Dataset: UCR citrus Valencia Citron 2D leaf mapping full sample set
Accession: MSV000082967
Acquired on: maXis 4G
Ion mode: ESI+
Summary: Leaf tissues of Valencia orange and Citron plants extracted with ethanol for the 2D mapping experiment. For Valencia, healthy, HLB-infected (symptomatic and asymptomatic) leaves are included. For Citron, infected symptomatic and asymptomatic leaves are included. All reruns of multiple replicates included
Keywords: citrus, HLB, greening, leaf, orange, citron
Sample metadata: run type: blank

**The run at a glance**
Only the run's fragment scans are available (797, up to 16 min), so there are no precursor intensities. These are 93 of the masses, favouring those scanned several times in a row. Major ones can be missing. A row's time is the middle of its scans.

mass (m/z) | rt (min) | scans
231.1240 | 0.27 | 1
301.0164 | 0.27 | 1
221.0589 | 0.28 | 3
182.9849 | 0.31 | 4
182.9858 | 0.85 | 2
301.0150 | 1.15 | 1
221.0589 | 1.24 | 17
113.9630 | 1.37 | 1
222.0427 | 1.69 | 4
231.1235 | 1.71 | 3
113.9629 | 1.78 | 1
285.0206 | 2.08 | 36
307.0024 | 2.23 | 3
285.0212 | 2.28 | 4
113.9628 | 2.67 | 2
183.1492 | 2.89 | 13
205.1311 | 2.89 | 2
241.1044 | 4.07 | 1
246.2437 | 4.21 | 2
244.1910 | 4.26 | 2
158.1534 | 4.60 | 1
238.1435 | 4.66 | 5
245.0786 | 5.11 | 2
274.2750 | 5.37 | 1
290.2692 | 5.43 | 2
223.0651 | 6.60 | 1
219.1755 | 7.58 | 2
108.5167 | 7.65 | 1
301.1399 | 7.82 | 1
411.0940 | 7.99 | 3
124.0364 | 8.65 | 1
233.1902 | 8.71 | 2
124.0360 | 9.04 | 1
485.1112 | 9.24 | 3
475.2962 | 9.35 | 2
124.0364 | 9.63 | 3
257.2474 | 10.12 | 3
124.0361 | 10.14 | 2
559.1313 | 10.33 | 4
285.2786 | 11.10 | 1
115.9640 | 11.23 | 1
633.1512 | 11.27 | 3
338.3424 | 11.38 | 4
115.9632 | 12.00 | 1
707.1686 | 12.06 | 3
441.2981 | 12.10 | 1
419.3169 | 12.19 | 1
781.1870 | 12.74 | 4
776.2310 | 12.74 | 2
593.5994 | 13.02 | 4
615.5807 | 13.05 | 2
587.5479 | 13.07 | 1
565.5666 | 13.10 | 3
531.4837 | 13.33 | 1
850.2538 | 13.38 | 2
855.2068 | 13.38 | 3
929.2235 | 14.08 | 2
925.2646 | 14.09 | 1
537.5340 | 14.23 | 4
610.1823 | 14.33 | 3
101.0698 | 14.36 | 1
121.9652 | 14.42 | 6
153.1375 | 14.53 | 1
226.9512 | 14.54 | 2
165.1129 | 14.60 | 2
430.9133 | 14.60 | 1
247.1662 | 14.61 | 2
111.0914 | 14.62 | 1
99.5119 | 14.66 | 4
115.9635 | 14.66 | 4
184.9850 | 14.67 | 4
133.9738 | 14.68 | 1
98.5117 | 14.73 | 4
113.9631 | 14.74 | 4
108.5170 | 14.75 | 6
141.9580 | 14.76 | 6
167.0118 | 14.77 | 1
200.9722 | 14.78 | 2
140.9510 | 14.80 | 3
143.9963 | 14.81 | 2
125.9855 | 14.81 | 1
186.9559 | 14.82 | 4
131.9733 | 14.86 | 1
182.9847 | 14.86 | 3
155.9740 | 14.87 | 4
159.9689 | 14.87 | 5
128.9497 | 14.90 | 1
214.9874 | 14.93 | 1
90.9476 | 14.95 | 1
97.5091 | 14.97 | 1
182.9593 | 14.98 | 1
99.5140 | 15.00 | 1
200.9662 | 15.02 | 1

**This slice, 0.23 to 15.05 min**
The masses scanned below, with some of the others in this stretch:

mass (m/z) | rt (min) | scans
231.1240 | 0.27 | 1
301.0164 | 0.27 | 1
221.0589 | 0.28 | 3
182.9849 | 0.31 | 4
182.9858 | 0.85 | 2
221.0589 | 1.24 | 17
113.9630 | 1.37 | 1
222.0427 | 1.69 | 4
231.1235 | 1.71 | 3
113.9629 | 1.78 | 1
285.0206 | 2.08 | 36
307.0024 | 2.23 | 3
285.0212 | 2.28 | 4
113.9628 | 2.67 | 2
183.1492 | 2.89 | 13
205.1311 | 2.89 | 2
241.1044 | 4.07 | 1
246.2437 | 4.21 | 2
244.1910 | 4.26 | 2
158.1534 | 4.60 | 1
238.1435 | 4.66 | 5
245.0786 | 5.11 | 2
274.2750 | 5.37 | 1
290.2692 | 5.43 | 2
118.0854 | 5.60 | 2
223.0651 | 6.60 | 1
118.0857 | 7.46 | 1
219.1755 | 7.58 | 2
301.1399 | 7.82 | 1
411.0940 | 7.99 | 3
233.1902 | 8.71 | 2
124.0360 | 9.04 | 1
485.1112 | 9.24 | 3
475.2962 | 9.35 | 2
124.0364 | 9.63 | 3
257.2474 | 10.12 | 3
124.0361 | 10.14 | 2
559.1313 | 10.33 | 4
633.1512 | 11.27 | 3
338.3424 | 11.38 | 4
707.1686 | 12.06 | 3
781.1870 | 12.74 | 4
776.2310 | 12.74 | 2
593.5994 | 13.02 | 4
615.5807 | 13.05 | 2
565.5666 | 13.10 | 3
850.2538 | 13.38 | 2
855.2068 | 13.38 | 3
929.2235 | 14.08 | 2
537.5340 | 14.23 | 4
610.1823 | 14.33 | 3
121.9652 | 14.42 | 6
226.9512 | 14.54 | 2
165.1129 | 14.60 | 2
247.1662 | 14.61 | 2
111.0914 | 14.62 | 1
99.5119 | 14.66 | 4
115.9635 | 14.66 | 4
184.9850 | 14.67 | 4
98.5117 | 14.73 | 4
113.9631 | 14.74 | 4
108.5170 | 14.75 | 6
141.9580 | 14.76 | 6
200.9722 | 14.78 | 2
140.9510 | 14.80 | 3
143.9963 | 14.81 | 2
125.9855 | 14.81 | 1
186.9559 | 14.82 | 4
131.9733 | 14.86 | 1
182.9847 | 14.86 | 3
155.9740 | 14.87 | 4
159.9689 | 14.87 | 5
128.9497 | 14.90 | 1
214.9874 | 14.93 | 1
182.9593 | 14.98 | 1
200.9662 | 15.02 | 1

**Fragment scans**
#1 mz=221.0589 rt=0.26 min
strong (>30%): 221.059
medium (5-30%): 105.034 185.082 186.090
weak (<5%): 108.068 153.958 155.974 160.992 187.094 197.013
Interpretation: Likely formula C10H9ClN4 ([M+H]+, ion C10H10ClN4+).
Peak assignments:
  m/z 185.082 C10H9N4+ loss of HCl
  m/z 221.059 C10H10ClN4+ precursor

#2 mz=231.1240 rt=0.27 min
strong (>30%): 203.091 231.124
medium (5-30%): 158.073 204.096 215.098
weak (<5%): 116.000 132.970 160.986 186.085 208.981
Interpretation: Mass differences fit C2H4 to 203.091. Candidate ion formulas, none certain: C12H15N4O+, score 0.19.

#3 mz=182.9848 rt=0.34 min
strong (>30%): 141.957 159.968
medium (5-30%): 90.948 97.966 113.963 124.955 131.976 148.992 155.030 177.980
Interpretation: Likely inorganic or metal-containing ion.

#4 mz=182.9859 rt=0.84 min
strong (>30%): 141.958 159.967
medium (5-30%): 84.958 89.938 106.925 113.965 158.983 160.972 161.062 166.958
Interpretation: Likely inorganic or metal-containing ion.

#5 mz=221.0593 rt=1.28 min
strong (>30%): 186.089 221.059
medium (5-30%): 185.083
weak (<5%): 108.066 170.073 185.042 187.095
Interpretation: Likely formula C10H9ClN4 ([M+H]+, ion C10H10ClN4+). This scan alone may not settle the call.
Peak assignments:
  m/z 185.083 C10H9N4+ loss of HCl
  m/z 221.059 C10H10ClN4+ precursor

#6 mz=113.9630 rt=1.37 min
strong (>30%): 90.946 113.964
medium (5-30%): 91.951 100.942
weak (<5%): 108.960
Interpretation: Likely inorganic or metal-containing ion.

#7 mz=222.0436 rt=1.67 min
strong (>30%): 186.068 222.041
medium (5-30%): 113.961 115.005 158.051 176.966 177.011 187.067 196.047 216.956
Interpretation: Tentative composition C10H9ClN3O+. This scan alone may not settle the call.

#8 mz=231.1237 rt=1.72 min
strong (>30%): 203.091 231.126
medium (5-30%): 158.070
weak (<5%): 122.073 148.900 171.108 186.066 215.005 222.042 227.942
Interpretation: Mass differences fit C2H4 to 203.091. Candidate ion formulas, none certain: C12H15N4O+, score 0.70. The first would be C12H14N4O as [M+H]+. If C12H15N4O+: assigned ions: 203.091 C10H11N4O+, 186.066 C10H8N3O+, 158.070 C9H8N3+.

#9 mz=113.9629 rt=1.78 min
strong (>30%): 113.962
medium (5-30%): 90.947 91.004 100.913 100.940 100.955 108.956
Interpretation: Likely inorganic or metal-containing ion. This scan alone may not settle the call.

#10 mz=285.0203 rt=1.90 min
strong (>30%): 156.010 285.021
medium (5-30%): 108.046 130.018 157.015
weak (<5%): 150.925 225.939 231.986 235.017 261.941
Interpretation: Likely Sulfachloropyridazine, Nc1ccc(S(=O)(=O)Nc2ccc(Cl)nn2)cc1 (C10H9ClN4O2S, [M+H]+). Class: Benzene and substituted derivatives.
Candidates for C10H9ClN4O2S [M+H]+, with the chance of each:
  Sulfachloropyridazine, Nc1ccc(S(=O)(=O)Nc2ccc(Cl)nn2)cc1 (76%)
  Sulfaclozine, Nc1ccc(S(=O)(=O)Nc2cncc(Cl)n2)cc1 (5%)
  none of these (19%)
Peak assignments:
  m/z 156.010 C6H6NO2S+ (*S(=O)(=O)c1ccc(N)cc1)
  m/z 285.021 C10H10ClN4O2S+ precursor

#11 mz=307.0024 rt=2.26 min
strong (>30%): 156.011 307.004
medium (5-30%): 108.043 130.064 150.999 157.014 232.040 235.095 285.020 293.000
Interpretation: Tentatively Sulfaclozine, Nc1ccc(S(=O)(=O)Nc2cncc(Cl)n2)cc1 or a related isomer (C10H9ClN4O2S, [M+Na]+).
Candidates for C10H9ClN4O2S [M+Na]+, with the chance of each:
  Sulfaclozine, Nc1ccc(S(=O)(=O)Nc2cncc(Cl)n2)cc1 (10%)
  none of these (90%)
Peak assignments:
  m/z 130.064 C9H8N+ loss of CHClN3NaO2S
  m/z 156.011 C6H6NO2S+ loss of C4H3ClN3Na
  m/z 307.004 C10H9ClN4NaO2S+ precursor

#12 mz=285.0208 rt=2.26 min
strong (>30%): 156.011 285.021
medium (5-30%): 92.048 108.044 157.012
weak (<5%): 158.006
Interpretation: Comes out with scan 11, and together they fit one molecule, C10H9ClN4O2S, as [M+Na]+ there and [M+H]+ here. From this scan alone: Putatively Sulfachloropyridazine (C10H9ClN4O2S, [M+H]+): Nc1ccc(S(=O)(=O)Nc2ccc(Cl)nn2)cc1 Ambiguous: Sulfaclozine (Nc1ccc(S(=O)(=O)Nc2cncc(Cl)n2)cc1) fits too. Compound class: Benzenoids / Benzene and substituted derivatives.
Peak assignments:
  m/z 92.048 C6H6N+ loss of C4H4ClN3O2S
  m/z 108.044 C6H6NO+ loss of C4H4ClN3OS
  m/z 156.011 C6H6NO2S+ loss of C4H4ClN3
  m/z 285.021 C10H10ClN4O2S+ precursor

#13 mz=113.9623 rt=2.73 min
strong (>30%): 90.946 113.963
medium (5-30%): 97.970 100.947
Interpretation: Likely inorganic or metal-containing ion. This scan alone may not settle the call.

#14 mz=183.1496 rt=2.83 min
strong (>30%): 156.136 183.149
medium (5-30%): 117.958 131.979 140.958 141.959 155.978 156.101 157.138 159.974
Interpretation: Likely formula C10H18N2O ([M+H]+, ion C10H19N2O+). This scan alone may not settle the call.
Peak assignments:
  m/z 156.136 C9H18NO+ loss of HCN
  m/z 183.149 C10H19N2O+ precursor

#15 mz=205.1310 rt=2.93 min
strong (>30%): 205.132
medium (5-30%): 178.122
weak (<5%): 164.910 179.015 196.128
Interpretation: Appears at about the same time as scan 14, and the two masses fit one molecule, C10H18N2O, as [M+H]+ there and [M+Na]+ here. The ion is then C10H18N2NaO+.

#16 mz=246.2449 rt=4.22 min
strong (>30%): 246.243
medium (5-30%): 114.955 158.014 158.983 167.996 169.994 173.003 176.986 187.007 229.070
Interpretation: Tentative composition C14H32NO2+. This scan alone may not settle the call.

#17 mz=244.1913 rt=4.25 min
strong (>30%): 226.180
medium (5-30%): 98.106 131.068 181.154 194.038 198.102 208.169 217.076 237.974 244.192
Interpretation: Likely formula C13H25NO3 ([M+H]+, ion C13H26NO3+).
Peak assignments:
  m/z 208.169 C13H22NO+ loss of 2 H2O
  m/z 226.180 C13H24NO2+ loss of H2O
  m/z 244.192 C13H26NO3+ precursor

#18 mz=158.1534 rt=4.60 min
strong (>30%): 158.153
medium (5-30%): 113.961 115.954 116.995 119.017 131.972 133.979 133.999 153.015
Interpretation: The ion is C9H20NO+. This scan alone may not settle the call.

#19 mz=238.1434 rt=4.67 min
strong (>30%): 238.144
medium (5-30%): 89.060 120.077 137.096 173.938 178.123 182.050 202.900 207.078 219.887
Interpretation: Tentative composition C13H20NO3+.

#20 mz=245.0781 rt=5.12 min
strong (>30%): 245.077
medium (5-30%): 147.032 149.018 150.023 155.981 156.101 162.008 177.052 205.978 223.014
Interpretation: Tentative composition C12H14NaO4+.

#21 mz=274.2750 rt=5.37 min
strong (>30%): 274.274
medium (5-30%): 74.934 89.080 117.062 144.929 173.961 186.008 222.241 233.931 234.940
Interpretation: Tentative composition C16H36NO2+. This scan alone may not settle the call.

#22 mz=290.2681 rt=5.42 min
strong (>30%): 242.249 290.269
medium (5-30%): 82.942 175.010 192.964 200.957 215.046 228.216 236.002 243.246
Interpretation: Tentative composition C16H36NO3+. This scan alone may not settle the call.

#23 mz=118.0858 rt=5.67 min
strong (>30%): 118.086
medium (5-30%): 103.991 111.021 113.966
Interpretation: Tentative composition C5H12NO2+.

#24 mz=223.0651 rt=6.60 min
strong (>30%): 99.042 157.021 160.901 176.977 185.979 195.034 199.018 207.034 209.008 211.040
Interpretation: Likely siloxane background ion. This scan alone may not settle the call.

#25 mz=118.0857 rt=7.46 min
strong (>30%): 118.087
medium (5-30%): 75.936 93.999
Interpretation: Tentative composition C5H12NO2+. This scan alone may not settle the call.

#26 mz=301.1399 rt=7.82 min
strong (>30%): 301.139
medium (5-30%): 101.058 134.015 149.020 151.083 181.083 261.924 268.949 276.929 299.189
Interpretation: Tentative composition C16H22NaO4+. This scan alone may not settle the call.

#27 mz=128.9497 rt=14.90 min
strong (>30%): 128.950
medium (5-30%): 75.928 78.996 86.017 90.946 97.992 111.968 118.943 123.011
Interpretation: Tentative composition C2H3Cl2O2+. This scan alone may not settle the call.

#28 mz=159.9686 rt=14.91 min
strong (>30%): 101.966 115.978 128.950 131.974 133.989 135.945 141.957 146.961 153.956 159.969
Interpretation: Likely inorganic or metal-containing ion.

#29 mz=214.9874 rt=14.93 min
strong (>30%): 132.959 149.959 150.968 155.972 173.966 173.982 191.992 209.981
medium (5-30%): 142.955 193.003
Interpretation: Likely inorganic or metal-containing ion. This scan alone may not settle the call.

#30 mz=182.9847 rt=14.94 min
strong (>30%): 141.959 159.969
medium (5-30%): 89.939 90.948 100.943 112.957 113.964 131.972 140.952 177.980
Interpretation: Likely inorganic or metal-containing ion.

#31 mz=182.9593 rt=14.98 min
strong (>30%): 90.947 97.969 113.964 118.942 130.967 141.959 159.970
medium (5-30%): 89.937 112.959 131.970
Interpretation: Mass differences fit CH2O2 + H2O to 118.942.

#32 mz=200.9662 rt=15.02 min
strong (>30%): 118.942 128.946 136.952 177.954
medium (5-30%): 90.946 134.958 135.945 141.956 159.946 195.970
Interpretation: Likely inorganic or metal-containing ion. This scan alone may not settle the call.

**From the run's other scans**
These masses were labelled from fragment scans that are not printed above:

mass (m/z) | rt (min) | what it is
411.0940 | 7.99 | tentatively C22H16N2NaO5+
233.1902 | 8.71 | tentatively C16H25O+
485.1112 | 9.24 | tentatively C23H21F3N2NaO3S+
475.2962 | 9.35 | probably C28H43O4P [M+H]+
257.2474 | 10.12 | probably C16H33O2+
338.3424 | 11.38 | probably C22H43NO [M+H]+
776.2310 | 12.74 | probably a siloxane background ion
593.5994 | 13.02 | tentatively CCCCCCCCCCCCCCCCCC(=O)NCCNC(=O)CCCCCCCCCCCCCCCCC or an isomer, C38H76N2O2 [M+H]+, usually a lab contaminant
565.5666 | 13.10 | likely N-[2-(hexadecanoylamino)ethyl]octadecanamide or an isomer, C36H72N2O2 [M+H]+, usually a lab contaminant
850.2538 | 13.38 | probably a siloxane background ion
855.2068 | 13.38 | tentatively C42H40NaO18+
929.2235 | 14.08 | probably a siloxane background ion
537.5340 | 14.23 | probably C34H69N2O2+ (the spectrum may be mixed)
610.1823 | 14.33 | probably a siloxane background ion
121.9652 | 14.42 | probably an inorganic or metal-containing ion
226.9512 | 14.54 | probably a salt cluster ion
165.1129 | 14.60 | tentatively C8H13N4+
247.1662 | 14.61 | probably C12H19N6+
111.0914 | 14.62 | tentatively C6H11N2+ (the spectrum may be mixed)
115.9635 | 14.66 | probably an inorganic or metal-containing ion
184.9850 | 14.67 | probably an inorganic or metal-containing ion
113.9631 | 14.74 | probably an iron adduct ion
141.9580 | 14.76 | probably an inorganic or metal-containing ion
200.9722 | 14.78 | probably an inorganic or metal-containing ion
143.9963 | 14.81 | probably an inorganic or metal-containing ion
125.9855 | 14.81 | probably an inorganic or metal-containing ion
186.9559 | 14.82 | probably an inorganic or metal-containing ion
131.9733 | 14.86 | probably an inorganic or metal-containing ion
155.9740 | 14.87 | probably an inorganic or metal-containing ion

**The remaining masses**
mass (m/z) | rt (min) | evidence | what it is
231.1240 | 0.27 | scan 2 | unknown
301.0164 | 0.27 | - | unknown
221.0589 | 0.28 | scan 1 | probably C10H9ClN4 [M+H]+
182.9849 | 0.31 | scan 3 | probably an inorganic or metal-containing ion
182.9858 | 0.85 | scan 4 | probably an inorganic or metal-containing ion
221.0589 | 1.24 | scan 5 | probably C10H9ClN4 [M+H]+
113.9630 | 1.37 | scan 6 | probably an inorganic or metal-containing ion
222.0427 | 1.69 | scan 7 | tentatively C10H9ClN3O+
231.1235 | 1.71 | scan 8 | unknown
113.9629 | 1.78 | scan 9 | probably an inorganic or metal-containing ion
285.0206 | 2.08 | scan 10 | likely Sulfachloropyridazine, C10H9ClN4O2S [M+H]+, often an added standard
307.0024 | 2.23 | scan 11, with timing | tentatively Sulfaclozine or an isomer, C10H9ClN4O2S [M+Na]+, often an added standard, though it may just be [M+Na]+ of the molecule that gives 285.0212 (putatively Sulfachloropyridazine or an isomer), often an added standard
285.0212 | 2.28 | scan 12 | putatively Sulfachloropyridazine or an isomer, C10H9ClN4O2S [M+H]+, often an added standard
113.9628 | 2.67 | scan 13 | probably an inorganic or metal-containing ion
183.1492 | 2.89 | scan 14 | probably C10H18N2O [M+H]+
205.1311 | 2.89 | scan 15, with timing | probably [M+Na]+ of the molecule that gives 183.1492 (C10H18N2O)
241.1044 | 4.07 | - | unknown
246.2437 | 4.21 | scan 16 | tentatively C14H32NO2+
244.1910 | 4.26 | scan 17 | probably C13H25NO3 [M+H]+
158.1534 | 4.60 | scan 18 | probably C9H20NO+
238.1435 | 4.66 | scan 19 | tentatively C13H20NO3+
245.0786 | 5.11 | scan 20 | tentatively C12H14NaO4+
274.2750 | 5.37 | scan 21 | tentatively C16H36NO2+
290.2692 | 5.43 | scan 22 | tentatively C16H36NO3+
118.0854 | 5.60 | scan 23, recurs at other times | tentatively C5H12NO2+ (perhaps background, or a peak's tail)
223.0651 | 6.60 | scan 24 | probably a siloxane background ion
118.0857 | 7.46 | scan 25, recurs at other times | tentatively C5H12NO2+ (perhaps background, or a peak's tail)
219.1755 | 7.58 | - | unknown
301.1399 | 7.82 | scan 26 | tentatively C16H22NaO4+
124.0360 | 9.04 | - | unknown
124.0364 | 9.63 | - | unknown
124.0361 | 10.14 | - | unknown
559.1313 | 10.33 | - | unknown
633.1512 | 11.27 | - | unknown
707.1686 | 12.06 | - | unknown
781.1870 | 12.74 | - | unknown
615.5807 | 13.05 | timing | probably [M+Na]+ of the molecule that gives 593.5994 (C38H76N2O2), usually a lab contaminant
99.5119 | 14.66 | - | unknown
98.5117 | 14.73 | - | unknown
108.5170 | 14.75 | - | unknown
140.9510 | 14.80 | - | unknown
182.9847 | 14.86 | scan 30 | probably an inorganic or metal-containing ion
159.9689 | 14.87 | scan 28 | probably an inorganic or metal-containing ion
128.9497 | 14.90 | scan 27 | tentatively C2H3Cl2O2+
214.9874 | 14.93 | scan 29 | probably an inorganic or metal-containing ion
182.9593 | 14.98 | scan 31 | unknown
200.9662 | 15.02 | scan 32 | probably an inorganic or metal-containing ion

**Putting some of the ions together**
- At 2.89 min, 2 masses probably come from one molecule, C10H18N2O: 183.1492 [M+H]+ and 205.1311 [M+Na]+.
- At 13.02 min, 2 masses probably come from one molecule, tentatively CCCCCCCCCCCCCCCCCC(=O)NCCNC(=O)CCCCCCCCCCCCCCCCC or an isomer (C38H76N2O2), usually a lab contaminant: 593.5994 [M+H]+ and 615.5807 [M+Na]+.